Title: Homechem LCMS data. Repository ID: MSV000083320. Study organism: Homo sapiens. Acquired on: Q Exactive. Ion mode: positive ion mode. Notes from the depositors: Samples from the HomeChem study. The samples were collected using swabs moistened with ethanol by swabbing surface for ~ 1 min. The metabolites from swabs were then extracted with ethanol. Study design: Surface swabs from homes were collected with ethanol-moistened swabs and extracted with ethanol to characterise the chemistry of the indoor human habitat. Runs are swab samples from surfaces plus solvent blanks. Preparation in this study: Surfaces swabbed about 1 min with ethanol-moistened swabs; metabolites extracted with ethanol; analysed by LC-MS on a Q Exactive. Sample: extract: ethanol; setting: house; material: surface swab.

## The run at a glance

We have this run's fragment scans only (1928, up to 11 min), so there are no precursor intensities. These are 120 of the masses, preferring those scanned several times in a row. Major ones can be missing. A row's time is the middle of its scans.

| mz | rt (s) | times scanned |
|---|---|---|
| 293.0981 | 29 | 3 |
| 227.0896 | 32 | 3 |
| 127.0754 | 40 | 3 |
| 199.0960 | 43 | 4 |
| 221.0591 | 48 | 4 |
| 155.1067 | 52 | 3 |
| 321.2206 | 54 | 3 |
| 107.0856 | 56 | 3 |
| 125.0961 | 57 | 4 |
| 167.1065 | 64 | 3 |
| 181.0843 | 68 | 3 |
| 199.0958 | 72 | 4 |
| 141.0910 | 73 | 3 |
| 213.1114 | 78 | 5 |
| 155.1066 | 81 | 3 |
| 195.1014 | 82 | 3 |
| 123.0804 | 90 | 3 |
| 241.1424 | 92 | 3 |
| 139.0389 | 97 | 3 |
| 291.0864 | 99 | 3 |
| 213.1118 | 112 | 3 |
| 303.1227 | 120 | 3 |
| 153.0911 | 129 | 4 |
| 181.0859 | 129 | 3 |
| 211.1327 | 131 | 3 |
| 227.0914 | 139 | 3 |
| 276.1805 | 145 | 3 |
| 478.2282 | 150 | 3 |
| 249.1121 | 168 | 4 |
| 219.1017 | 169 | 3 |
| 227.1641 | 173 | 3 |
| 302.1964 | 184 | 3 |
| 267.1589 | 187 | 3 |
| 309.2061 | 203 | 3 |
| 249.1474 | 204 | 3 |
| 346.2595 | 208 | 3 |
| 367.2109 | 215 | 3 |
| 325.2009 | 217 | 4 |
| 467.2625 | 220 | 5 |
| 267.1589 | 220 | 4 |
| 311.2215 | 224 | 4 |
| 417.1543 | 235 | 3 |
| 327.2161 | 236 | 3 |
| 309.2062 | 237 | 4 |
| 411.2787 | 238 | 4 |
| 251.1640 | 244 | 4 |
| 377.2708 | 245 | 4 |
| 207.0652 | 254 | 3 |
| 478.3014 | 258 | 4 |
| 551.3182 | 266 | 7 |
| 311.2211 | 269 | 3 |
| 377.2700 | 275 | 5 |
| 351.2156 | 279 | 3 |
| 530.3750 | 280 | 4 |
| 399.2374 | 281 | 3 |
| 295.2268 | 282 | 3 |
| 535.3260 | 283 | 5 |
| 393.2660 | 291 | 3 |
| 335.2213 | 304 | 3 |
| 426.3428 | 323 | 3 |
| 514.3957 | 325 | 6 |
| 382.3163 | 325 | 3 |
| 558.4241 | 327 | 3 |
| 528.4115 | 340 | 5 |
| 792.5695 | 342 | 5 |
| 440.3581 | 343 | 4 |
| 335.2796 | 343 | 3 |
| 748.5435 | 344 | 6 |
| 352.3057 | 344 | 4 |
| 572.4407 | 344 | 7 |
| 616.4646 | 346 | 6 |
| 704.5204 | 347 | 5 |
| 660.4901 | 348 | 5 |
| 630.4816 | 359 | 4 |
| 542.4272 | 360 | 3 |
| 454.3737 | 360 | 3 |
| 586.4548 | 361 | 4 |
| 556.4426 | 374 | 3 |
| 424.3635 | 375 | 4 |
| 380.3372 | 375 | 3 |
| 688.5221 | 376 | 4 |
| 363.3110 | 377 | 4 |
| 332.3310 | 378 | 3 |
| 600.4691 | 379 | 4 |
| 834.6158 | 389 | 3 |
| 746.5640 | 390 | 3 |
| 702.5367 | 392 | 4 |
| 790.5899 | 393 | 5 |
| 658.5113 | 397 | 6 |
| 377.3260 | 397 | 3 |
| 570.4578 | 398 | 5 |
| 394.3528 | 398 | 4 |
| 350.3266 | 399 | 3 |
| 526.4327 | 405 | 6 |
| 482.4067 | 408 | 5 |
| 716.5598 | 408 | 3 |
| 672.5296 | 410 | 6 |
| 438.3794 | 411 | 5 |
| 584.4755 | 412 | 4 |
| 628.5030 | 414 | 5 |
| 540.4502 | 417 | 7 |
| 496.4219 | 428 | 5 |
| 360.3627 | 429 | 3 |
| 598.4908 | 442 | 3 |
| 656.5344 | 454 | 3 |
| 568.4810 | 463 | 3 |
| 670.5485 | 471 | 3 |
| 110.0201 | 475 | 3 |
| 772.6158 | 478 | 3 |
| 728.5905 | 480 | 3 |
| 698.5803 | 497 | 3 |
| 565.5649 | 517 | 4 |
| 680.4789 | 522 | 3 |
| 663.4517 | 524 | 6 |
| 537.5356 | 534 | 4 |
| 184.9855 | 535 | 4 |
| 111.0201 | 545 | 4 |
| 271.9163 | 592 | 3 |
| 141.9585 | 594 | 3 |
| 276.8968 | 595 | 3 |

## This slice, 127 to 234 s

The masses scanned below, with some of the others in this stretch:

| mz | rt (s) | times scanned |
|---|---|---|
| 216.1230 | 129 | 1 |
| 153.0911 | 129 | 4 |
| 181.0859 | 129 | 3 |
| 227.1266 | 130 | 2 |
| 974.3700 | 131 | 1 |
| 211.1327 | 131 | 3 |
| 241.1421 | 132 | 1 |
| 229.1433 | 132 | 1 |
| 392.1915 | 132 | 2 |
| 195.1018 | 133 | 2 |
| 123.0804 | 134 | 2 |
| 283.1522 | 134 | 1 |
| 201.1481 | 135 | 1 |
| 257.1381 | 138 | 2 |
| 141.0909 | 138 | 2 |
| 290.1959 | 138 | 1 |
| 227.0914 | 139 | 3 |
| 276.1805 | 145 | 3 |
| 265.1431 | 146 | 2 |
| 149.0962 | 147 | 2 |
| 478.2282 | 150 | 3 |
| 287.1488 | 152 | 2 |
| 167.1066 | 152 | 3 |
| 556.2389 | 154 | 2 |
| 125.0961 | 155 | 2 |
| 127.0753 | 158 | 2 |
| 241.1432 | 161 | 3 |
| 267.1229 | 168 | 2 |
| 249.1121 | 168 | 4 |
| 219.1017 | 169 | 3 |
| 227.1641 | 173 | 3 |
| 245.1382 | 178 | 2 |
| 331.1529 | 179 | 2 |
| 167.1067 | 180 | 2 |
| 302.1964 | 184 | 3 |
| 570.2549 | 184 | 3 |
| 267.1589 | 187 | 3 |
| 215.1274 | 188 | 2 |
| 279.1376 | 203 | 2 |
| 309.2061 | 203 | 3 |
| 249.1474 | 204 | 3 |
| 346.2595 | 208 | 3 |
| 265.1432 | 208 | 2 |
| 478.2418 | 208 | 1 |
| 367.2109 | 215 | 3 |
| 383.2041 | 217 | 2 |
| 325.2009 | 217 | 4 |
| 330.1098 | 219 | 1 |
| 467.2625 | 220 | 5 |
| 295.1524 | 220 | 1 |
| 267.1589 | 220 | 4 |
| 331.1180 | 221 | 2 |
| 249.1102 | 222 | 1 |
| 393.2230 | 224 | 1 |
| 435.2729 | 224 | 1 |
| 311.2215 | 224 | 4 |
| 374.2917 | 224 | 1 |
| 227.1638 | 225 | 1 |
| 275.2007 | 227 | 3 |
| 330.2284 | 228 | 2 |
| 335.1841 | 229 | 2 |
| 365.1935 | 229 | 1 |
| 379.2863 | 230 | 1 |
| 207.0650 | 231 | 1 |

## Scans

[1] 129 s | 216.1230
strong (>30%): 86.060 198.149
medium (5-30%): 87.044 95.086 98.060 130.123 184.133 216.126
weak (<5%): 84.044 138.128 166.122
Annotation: Ion formula probably C10H18NO4+. (p = 0.81).
Fragment ions: 87.044 = C4H7O2+ loss of C6H11NO2; 95.086 = C7H11+ loss of C3H7NO4

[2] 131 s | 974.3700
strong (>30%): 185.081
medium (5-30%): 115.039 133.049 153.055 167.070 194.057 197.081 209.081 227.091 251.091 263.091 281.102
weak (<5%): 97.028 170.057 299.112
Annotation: Ion formula probably C40H64NO26+. (p = 0.67).
Fragment ions: 97.028 = C5H5O2+; 115.039 = C5H7O3+; 133.049 = C5H9O4+; 153.055 = C8H9O3+; 167.070 = C9H11O3+; 185.081 = C9H13O4+; 194.057 = C10H10O4+•; 197.081 = C10H13O4+; 209.081 = C11H13O4+; 227.091 = C11H15O5+; 251.091 = C13H15O5+; 263.091 = C14H15O5+; 281.102 = C14H17O6+; 299.112 = C14H19O7+

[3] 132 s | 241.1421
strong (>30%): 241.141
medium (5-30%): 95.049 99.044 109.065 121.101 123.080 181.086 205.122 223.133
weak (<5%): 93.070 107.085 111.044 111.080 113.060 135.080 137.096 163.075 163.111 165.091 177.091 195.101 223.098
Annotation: Losses from the precursor: C2H6O to 195.101. Fragments with one fitting formula: 165.091 C10H13O2+, 163.111 C11H15O+, 137.096 C9H13O+, 135.080 C9H11O+, 123.080 C8H11O+, 121.101 C9H13+, 113.060 C6H9O2+, 111.080 C7H11O+, 111.044 C6H7O2+, 109.065 C7H9O+, 107.085 C8H11+, 99.044 C5H7O2+, 95.049 C6H7O+, 93.070 C7H9+. No confident formula. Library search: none.

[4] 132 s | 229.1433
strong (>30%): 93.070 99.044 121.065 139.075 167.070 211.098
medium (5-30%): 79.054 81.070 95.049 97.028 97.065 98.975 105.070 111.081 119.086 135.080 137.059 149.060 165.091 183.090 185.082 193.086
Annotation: C12H21O4+; most likely C12H20O4 as [M+H]+. No structure assigned. (p = 0.81).
Fragment ions: 79.054 = C6H7+ loss of C6H14O4; 81.070 = C6H9+ loss of C6H12O4; 93.070 = C7H9+ loss of C5H12O4; 95.049 = C6H7O+ loss of C6H14O3; 97.028 = C5H5O2+ loss of C7H16O2; 97.065 = C6H9O+ loss of C6H12O3; 99.044 = C5H7O2+ loss of C7H14O2; 105.070 = C8H9+; 111.081 = C7H11O+ loss of C5H10O3; 119.086 = C9H11+; 121.065 = C8H9O+; 135.080 = C9H11O+; 139.075 = C8H11O2+ loss of C4H10O2; 149.060 = C9H9O2+; 165.091 = C10H13O2+; 167.070 = C9H11O3+; 185.082 = C9H13O4+ loss of C3H8

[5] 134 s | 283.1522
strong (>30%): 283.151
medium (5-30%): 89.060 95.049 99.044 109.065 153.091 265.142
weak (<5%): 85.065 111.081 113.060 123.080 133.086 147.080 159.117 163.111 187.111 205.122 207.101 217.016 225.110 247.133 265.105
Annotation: C13H24NaO5+; most likely C13H24O5 as [M+Na]+. No structure assigned. A better scan would help confirm this. (p = 0.82).
Fragment ions: 85.065 = C5H9O+ loss of C8H15NaO4; 89.060 = C4H9O2+ loss of C9H15NaO3; 95.049 = C6H7O+; 99.044 = C5H7O2+ loss of C8H17NaO3; 109.065 = C7H9O+; 111.081 = C7H11O+ loss of C6H13NaO4; 113.060 = C6H9O2+ loss of C7H15NaO3; 123.080 = C8H11O+; 133.086 = C6H13O3+ loss of C7H11NaO2; 147.080 = C10H11O+; 153.091 = C9H13O2+; 159.117 = C12H15+; 163.111 = C11H15O+; 187.111 = C13H15O+; 205.122 = C13H17O2+; 225.110 = C10H18NaO4+ loss of C3H6O; 283.151 = C13H24NaO5+ (precursor)

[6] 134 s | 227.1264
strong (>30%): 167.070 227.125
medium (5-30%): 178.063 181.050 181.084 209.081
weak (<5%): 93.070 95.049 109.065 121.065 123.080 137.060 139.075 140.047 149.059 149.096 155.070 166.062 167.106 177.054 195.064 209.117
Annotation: Losses from the precursor: C2H6O to 181.084. Fragments with one fitting formula: 155.070 C8H11O3+, 149.096 C10H13O+, 137.060 C8H9O2+, 123.080 C8H11O+, 121.065 C8H9O+, 109.065 C7H9O+, 95.049 C6H7O+, 93.070 C7H9+. No confident formula. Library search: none.

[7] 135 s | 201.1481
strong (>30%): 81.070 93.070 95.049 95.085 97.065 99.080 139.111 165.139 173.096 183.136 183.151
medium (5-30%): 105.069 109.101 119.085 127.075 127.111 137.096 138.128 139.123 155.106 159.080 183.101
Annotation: C11H21O3+; most likely C11H20O3 as [M+H]+. No structure assigned. (p = 0.95).
Fragment ions: 81.070 = C6H9+ loss of C5H12O3; 93.070 = C7H9+; 95.049 = C6H7O+; 95.085 = C7H11+ loss of C4H10O3; 97.065 = C6H9O+ loss of C5H12O2; 99.080 = C6H11O+ loss of C5H10O2; 105.069 = C8H9+; 109.101 = C8H13+ loss of C3H8O3; 119.085 = C9H11+; 127.075 = C7H11O2+ loss of C4H10O; 127.111 = C8H15O+ loss of C3H6O2; 137.096 = C9H13O+; 139.111 = C9H15O+ loss of C2H6O2; 155.106 = C9H15O2+ loss of C2H6O

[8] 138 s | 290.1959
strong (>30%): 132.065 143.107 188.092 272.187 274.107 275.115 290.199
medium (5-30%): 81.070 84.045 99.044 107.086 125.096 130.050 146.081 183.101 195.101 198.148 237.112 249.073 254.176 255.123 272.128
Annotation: Ion formula probably C14H28NO5+. A better scan would help confirm this. (p = 0.80).
Fragment ions: 81.070 = C6H9+; 84.045 = C4H6NO+; 99.044 = C5H7O2+ loss of C9H21NO3; 107.086 = C8H11+; 125.096 = C8H13O+ loss of C6H15NO4; 130.050 = C5H8NO3+ loss of C9H20O2; 132.065 = C5H10NO3+ loss of C9H18O2; 143.107 = C8H15O2+ loss of C6H13NO3; 146.081 = C6H12NO3+ loss of C8H16O2; 188.092 = C8H14NO4+ loss of C6H14O; 195.101 = C11H15O3+; 198.148 = C11H20NO2+ loss of C3H8O3; 290.199 = C14H28NO5+ (precursor)

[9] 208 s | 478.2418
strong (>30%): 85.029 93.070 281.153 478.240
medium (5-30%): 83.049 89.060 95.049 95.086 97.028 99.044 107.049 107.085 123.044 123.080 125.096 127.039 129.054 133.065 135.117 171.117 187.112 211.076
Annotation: Fragments with one fitting formula: 171.117 C13H15+, 135.117 C10H15+, 129.054 C6H9O3+, 127.039 C6H7O3+, 125.096 C8H13O+, 123.080 C8H11O+, 123.044 C7H7O2+, 107.085 C8H11+, 107.049 C7H7O+, 99.044 C5H7O2+, 97.028 C5H5O2+, 95.086 C7H11+, 95.049 C6H7O+, 93.070 C7H9+, 89.060 C4H9O2+, 85.029 C4H5O2+, 83.049 C5H7O+. Ranked ion formulas (unconfirmed): C25H36NO8+ 0.20. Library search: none.

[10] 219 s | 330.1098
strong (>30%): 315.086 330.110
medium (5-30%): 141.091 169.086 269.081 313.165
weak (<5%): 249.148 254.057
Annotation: Reads as metal adduct ion. (p = 0.59)

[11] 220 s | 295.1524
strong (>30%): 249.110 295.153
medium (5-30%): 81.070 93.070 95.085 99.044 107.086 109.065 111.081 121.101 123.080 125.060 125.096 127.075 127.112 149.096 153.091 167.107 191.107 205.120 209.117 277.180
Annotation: Ion formula probably C14H24NaO5+. Another ion of the same compound would help confirm this. (p = 0.82).
Fragment ions: 81.070 = C6H9+; 93.070 = C7H9+; 95.085 = C7H11+; 99.044 = C5H7O2+ loss of C9H17NaO3; 107.086 = C8H11+ loss of C6H13NaO5; 109.065 = C7H9O+ loss of C7H15NaO4; 111.081 = C7H11O+ loss of C7H13NaO4; 121.101 = C9H13+ loss of C5H11NaO5; 123.080 = C8H11O+ loss of C6H13NaO4; 125.060 = C7H9O2+ loss of C7H15NaO3; 125.096 = C8H13O+ loss of C6H11NaO4; 127.075 = C7H11O2+ loss of C7H13NaO3; 127.112 = C8H15O+ loss of C6H9NaO4; 149.096 = C10H13O+; 153.091 = C9H13O2+ loss of C5H11NaO3; 167.107 = C10H15O2+ loss of C4H9NaO3; 191.107 = C12H15O2+; 205.120 = C11H18NaO2+ loss of C3H6O3; 209.117 = C12H17O3+; 249.110 = C12H18NaO4+ loss of C2H6O; 295.153 = C14H24NaO5+ (precursor)

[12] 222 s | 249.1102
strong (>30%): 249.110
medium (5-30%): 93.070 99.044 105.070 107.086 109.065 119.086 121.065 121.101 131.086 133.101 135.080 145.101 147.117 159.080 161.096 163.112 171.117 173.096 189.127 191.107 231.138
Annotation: C12H18NaO4+; most likely C12H18O4 as [M+Na]+. No structure assigned. Another ion of the same compound would help confirm this. (p = 0.74).
Fragment ions: 93.070 = C7H9+ loss of C5H9NaO4; 99.044 = C5H7O2+ loss of C7H11NaO2; 105.070 = C8H9+ loss of C4H9NaO4; 107.086 = C8H11+ loss of C4H7NaO4; 109.065 = C7H9O+ loss of C5H9NaO3; 119.086 = C9H11+ loss of C3H7NaO4; 121.065 = C8H9O+ loss of C4H9NaO3; 121.101 = C9H13+ loss of C3H5NaO4; 131.086 = C10H11+; 133.101 = C10H13+ loss of C2H5NaO4; 135.080 = C9H11O+ loss of C3H7NaO3; 145.101 = C11H13+; 147.117 = C11H15+ loss of CH3NaO4; 159.080 = C11H11O+; 161.096 = C11H13O+; 163.112 = C11H15O+ loss of CH3NaO3; 173.096 = C12H13O+; 191.107 = C12H15O2+; 249.110 = C12H18NaO4+ (precursor)

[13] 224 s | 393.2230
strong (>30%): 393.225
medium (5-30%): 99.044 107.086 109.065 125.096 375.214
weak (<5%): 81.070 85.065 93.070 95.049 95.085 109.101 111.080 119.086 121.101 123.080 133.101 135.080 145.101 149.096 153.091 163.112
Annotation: C20H34NaO6+; most likely C20H34O6 as [M+Na]+. No structure assigned. (p = 0.78).
Fragment ions: 81.070 = C6H9+; 85.065 = C5H9O+; 93.070 = C7H9+; 95.049 = C6H7O+; 95.085 = C7H11+; 99.044 = C5H7O2+; 107.086 = C8H11+; 109.065 = C7H9O+; 109.101 = C8H13+; 111.080 = C7H11O+; 119.086 = C9H11+; 121.101 = C9H13+; 123.080 = C8H11O+; 125.096 = C8H13O+; 133.101 = C10H13+; 135.080 = C9H11O+; 145.101 = C11H13+; 149.096 = C10H13O+; 153.091 = C9H13O2+; 163.112 = C11H15O+; 375.214 = C20H32NaO5+ loss of H2O; 393.225 = C20H34NaO6+ (precursor)

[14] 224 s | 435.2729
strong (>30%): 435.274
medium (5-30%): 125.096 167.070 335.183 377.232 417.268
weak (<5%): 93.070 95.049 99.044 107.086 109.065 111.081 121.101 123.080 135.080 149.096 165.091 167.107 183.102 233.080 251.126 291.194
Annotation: Fragments with one fitting formula: 149.096 C10H13O+, 135.080 C9H11O+, 125.096 C8H13O+, 123.080 C8H11O+, 121.101 C9H13+, 111.081 C7H11O+, 109.065 C7H9O+, 107.086 C8H11+, 99.044 C5H7O2+, 95.049 C6H7O+, 93.070 C7H9+. No confident formula. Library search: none.

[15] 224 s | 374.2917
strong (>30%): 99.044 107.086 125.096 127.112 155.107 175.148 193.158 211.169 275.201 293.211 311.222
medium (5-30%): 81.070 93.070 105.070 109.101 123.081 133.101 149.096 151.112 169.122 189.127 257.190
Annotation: Fragments with one fitting formula: 169.122 C10H17O2+, 155.107 C9H15O2+, 151.112 C10H15O+, 149.096 C10H13O+, 133.101 C10H13+, 127.112 C8H15O+, 125.096 C8H13O+, 123.081 C8H11O+, 109.101 C8H13+, 107.086 C8H11+, 105.070 C8H9+, 99.044 C5H7O2+, 93.070 C7H9+, 81.070 C6H9+. No confident formula. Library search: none.

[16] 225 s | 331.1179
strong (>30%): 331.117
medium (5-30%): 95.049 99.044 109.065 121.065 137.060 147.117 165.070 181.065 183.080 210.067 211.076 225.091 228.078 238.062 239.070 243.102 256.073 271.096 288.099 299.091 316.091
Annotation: Ion formula probably C18H19O6+. A better scan would help confirm this. (p = 0.77).
Fragment ions: 95.049 = C6H7O+; 99.044 = C5H7O2+; 109.065 = C7H9O+; 121.065 = C8H9O+; 137.060 = C8H9O2+ loss of C10H10O4; 147.117 = C11H15+ loss of C7H4O6; 165.070 = C13H9+ loss of C5H10O6; 181.065 = C13H9O+ loss of C5H10O5; 183.080 = C13H11O+ loss of C5H8O5; 210.067 = C14H10O2+•; 211.076 = C14H11O2+ loss of C4H8O4; 225.091 = C15H13O2+ loss of C3H6O4; 228.078 = C14H12O3+•; 238.062 = C15H10O3+•; 239.070 = C15H11O3+ loss of C3H8O3; 243.102 = C15H15O3+ loss of C3H4O3; 256.073 = C15H12O4+•; 271.096 = C16H15O4+ loss of C2H4O2; 288.099 = C16H16O5+•; 299.091 = C17H15O5+ loss of CH4O; 331.117 = C18H19O6+ (precursor)

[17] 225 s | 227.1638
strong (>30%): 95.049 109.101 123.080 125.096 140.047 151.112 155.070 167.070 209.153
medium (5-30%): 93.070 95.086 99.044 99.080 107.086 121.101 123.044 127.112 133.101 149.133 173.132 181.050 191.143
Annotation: C13H23O3+; most likely C13H22O3 as [M+H]+. No structure assigned. (p = 0.85).
Fragment ions: 93.070 = C7H9+ loss of C6H14O3; 95.049 = C6H7O+ loss of C7H16O2; 95.086 = C7H11+ loss of C6H12O3; 99.044 = C5H7O2+ loss of C8H16O; 99.080 = C6H11O+ loss of C7H12O2; 107.086 = C8H11+ loss of C5H12O3; 109.101 = C8H13+ loss of C5H10O3; 121.101 = C9H13+ loss of C4H10O3; 123.044 = C7H7O2+; 123.080 = C8H11O+ loss of C5H12O2; 125.096 = C8H13O+ loss of C5H10O2; 127.112 = C8H15O+ loss of C5H8O2; 133.101 = C10H13+; 149.133 = C11H17+ loss of C2H6O3; 151.112 = C10H15O+ loss of C3H8O2; 155.070 = C8H11O3+ loss of C5H12; 173.132 = C13H17+ loss of 3 H2O; 191.143 = C13H19O+ loss of 2 H2O; 209.153 = C13H21O2+ loss of H2O
Possible structures for C13H22O3 [M+H]+ (probability): 6,6-dimethyl-2,5,10-undecanetrione, CC(=O)CCCC(C)(C)C(=O)CCC(C)=O: 0.19; other: 0.81

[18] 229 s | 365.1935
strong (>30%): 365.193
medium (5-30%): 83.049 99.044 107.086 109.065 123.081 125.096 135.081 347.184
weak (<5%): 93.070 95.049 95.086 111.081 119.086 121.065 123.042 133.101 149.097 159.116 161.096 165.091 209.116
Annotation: Ion formula probably C18H30NaO6+. (p = 0.72).
Fragment ions: 83.049 = C5H7O+; 93.070 = C7H9+; 95.049 = C6H7O+; 95.086 = C7H11+; 99.044 = C5H7O2+; 107.086 = C8H11+; 109.065 = C7H9O+; 111.081 = C7H11O+; 119.086 = C9H11+; 121.065 = C8H9O+; 123.042 = C5H8NaO2+; 123.081 = C8H11O+; 125.096 = C8H13O+; 133.101 = C10H13+; 135.081 = C9H11O+; 149.097 = C10H13O+; 159.116 = C12H15+; 161.096 = C11H13O+; 165.091 = C10H13O2+; 347.184 = C18H28NaO5+ loss of H2O; 365.193 = C18H30NaO6+ (precursor)

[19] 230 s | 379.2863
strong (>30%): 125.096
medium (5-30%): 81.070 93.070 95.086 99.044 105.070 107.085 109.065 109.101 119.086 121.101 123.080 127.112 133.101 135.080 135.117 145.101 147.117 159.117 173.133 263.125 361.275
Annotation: Fragments with one fitting formula: 173.133 C13H17+, 159.117 C12H15+, 147.117 C11H15+, 145.101 C11H13+, 135.117 C10H15+, 135.080 C9H11O+, 133.101 C10H13+, 127.112 C8H15O+, 125.096 C8H13O+, 123.080 C8H11O+, 121.101 C9H13+, 119.086 C9H11+, 109.101 C8H13+, 109.065 C7H9O+, 107.085 C8H11+, 105.070 C8H9+, 99.044 C5H7O2+, 95.086 C7H11+, 93.070 C7H9+, 81.070 C6H9+. Ranked ion formulas (unconfirmed): C20H43O4S+ 0.08. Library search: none.

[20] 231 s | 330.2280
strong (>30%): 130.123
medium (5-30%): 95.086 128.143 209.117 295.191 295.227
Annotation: Ion formula probably C17H32NO5+. A better scan would help confirm this. (p = 0.90).
Fragment ions: 95.086 = C7H11+; 295.191 = C17H27O4+ loss of H2O + NH3

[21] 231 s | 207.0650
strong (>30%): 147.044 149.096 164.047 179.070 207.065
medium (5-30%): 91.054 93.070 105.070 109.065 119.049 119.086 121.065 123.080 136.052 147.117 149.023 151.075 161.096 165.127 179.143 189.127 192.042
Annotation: Ion formula C11H11O4+; adduct and structure open. (p = 1.00).
Fragment ions: 91.054 = C7H7+ loss of C4H4O4; 93.070 = C7H9+ loss of C4H2O4; 105.070 = C8H9+ loss of C3H2O4; 109.065 = C7H9O+ loss of C4H2O3; 119.049 = C8H7O+ loss of C3H4O3; 119.086 = C9H11+ loss of C2O4; 121.065 = C8H9O+ loss of C3H2O3; 123.080 = C8H11O+ loss of C3O3; 136.052 = C8H8O2+•; 147.044 = C9H7O2+ loss of C2H4O2; 149.023 = C8H5O3+ loss of C3H6O; 151.075 = C9H11O2+ loss of C2O2; 164.047 = C9H8O3+•; 179.070 = C10H11O3+ loss of CO; 192.042 = C10H8O4+•; 207.065 = C11H11O4+ (precursor)

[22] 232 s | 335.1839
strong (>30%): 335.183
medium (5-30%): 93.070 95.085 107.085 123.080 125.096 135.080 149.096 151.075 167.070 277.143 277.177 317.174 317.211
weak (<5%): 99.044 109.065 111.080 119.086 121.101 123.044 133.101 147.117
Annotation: Ion formula probably C17H28NaO5+. A better scan would help confirm this. (p = 0.80).
Fragment ions: 93.070 = C7H9+; 95.085 = C7H11+; 99.044 = C5H7O2+; 107.085 = C8H11+; 109.065 = C7H9O+; 111.080 = C7H11O+; 119.086 = C9H11+; 121.101 = C9H13+; 123.044 = C7H7O2+; 123.080 = C8H11O+; 125.096 = C8H13O+; 133.101 = C10H13+; 135.080 = C9H11O+; 147.117 = C11H15+ loss of C6H13NaO5; 149.096 = C10H13O+ loss of C7H15NaO4; 151.075 = C9H11O2+ loss of C8H17NaO3; 167.070 = C9H11O3+ loss of C8H17NaO2; 277.177 = C15H26NaO3+ loss of C2H2O2; 335.183 = C17H28NaO5+ (precursor)

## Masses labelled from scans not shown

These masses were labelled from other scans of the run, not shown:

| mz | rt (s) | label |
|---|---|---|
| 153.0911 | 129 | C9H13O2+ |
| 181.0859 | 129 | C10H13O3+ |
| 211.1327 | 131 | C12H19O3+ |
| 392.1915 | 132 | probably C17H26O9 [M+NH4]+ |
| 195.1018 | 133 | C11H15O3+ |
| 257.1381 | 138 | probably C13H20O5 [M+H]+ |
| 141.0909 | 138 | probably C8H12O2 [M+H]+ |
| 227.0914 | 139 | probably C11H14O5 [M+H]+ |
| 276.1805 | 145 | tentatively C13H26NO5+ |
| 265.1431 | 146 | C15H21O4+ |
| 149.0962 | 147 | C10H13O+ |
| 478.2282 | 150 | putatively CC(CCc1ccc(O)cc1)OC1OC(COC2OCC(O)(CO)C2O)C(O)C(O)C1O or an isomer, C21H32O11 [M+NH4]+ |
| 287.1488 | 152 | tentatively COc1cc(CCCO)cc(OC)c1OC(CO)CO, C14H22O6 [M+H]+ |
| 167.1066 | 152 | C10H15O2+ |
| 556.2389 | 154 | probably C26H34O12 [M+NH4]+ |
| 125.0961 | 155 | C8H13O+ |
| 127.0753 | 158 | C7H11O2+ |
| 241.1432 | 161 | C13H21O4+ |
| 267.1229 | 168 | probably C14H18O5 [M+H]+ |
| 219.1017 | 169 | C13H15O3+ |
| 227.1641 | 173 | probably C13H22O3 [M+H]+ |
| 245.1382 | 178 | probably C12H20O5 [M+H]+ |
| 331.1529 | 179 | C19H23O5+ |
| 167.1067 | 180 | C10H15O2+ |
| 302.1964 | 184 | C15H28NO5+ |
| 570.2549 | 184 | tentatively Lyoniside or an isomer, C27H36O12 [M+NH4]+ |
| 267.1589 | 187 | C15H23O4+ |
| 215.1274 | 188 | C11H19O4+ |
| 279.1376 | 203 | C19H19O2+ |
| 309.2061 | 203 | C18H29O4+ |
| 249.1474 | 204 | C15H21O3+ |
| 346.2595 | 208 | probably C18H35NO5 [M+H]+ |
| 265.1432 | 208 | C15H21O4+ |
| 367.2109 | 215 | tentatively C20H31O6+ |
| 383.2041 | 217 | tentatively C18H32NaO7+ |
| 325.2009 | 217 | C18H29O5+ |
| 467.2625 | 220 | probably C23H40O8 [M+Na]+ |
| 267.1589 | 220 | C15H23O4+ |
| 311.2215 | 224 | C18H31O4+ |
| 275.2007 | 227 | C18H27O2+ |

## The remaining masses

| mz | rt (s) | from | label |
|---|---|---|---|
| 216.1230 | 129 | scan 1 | tentatively C10H18NO4+ |
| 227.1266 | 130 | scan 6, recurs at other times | no label (perhaps background, or a peak's tail) |
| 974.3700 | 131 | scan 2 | tentatively C40H64NO26+ |
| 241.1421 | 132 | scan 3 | no label |
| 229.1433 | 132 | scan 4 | probably C12H20O4 [M+H]+ |
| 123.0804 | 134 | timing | probably [M+H-H2O]+ of the molecule that gives 141.0909 (C8H12O2) |
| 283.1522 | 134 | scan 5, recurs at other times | probably C13H24O5 [M+Na]+ (perhaps background, or a peak's tail) |
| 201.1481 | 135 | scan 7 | probably C11H20O3 [M+H]+ |
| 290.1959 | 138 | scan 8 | tentatively C14H28NO5+ |
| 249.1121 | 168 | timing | probably [M+H-H2O]+ of the molecule that gives 267.1229 (C14H18O5) |
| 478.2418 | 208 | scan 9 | no label |
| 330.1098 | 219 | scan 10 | probably a metal adduct ion |
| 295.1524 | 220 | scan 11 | tentatively C14H24NaO5+ |
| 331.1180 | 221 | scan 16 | tentatively C18H19O6+ |
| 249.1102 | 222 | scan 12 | probably C12H18O4 [M+Na]+ |
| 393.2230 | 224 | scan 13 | probably C20H34O6 [M+Na]+ |
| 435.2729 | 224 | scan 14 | no label |
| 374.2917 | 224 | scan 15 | no label |
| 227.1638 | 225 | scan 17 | probably C13H22O3 [M+H]+ |
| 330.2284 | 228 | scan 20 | tentatively C17H32NO5+ |
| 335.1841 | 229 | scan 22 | tentatively C17H28NaO5+ |
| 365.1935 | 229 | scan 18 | tentatively C18H30NaO6+ |
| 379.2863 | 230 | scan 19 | no label |
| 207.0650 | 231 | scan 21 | C11H11O4+ |

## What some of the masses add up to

- At 138 s, 2 masses probably come from one molecule, C8H12O2: 141.0909 [M+H]+ and 123.0804 [M+H-H2O]+.
- At 168 s, 2 masses probably come from one molecule, C14H18O5: 267.1229 [M+H]+ and 249.1121 [M+H-H2O]+.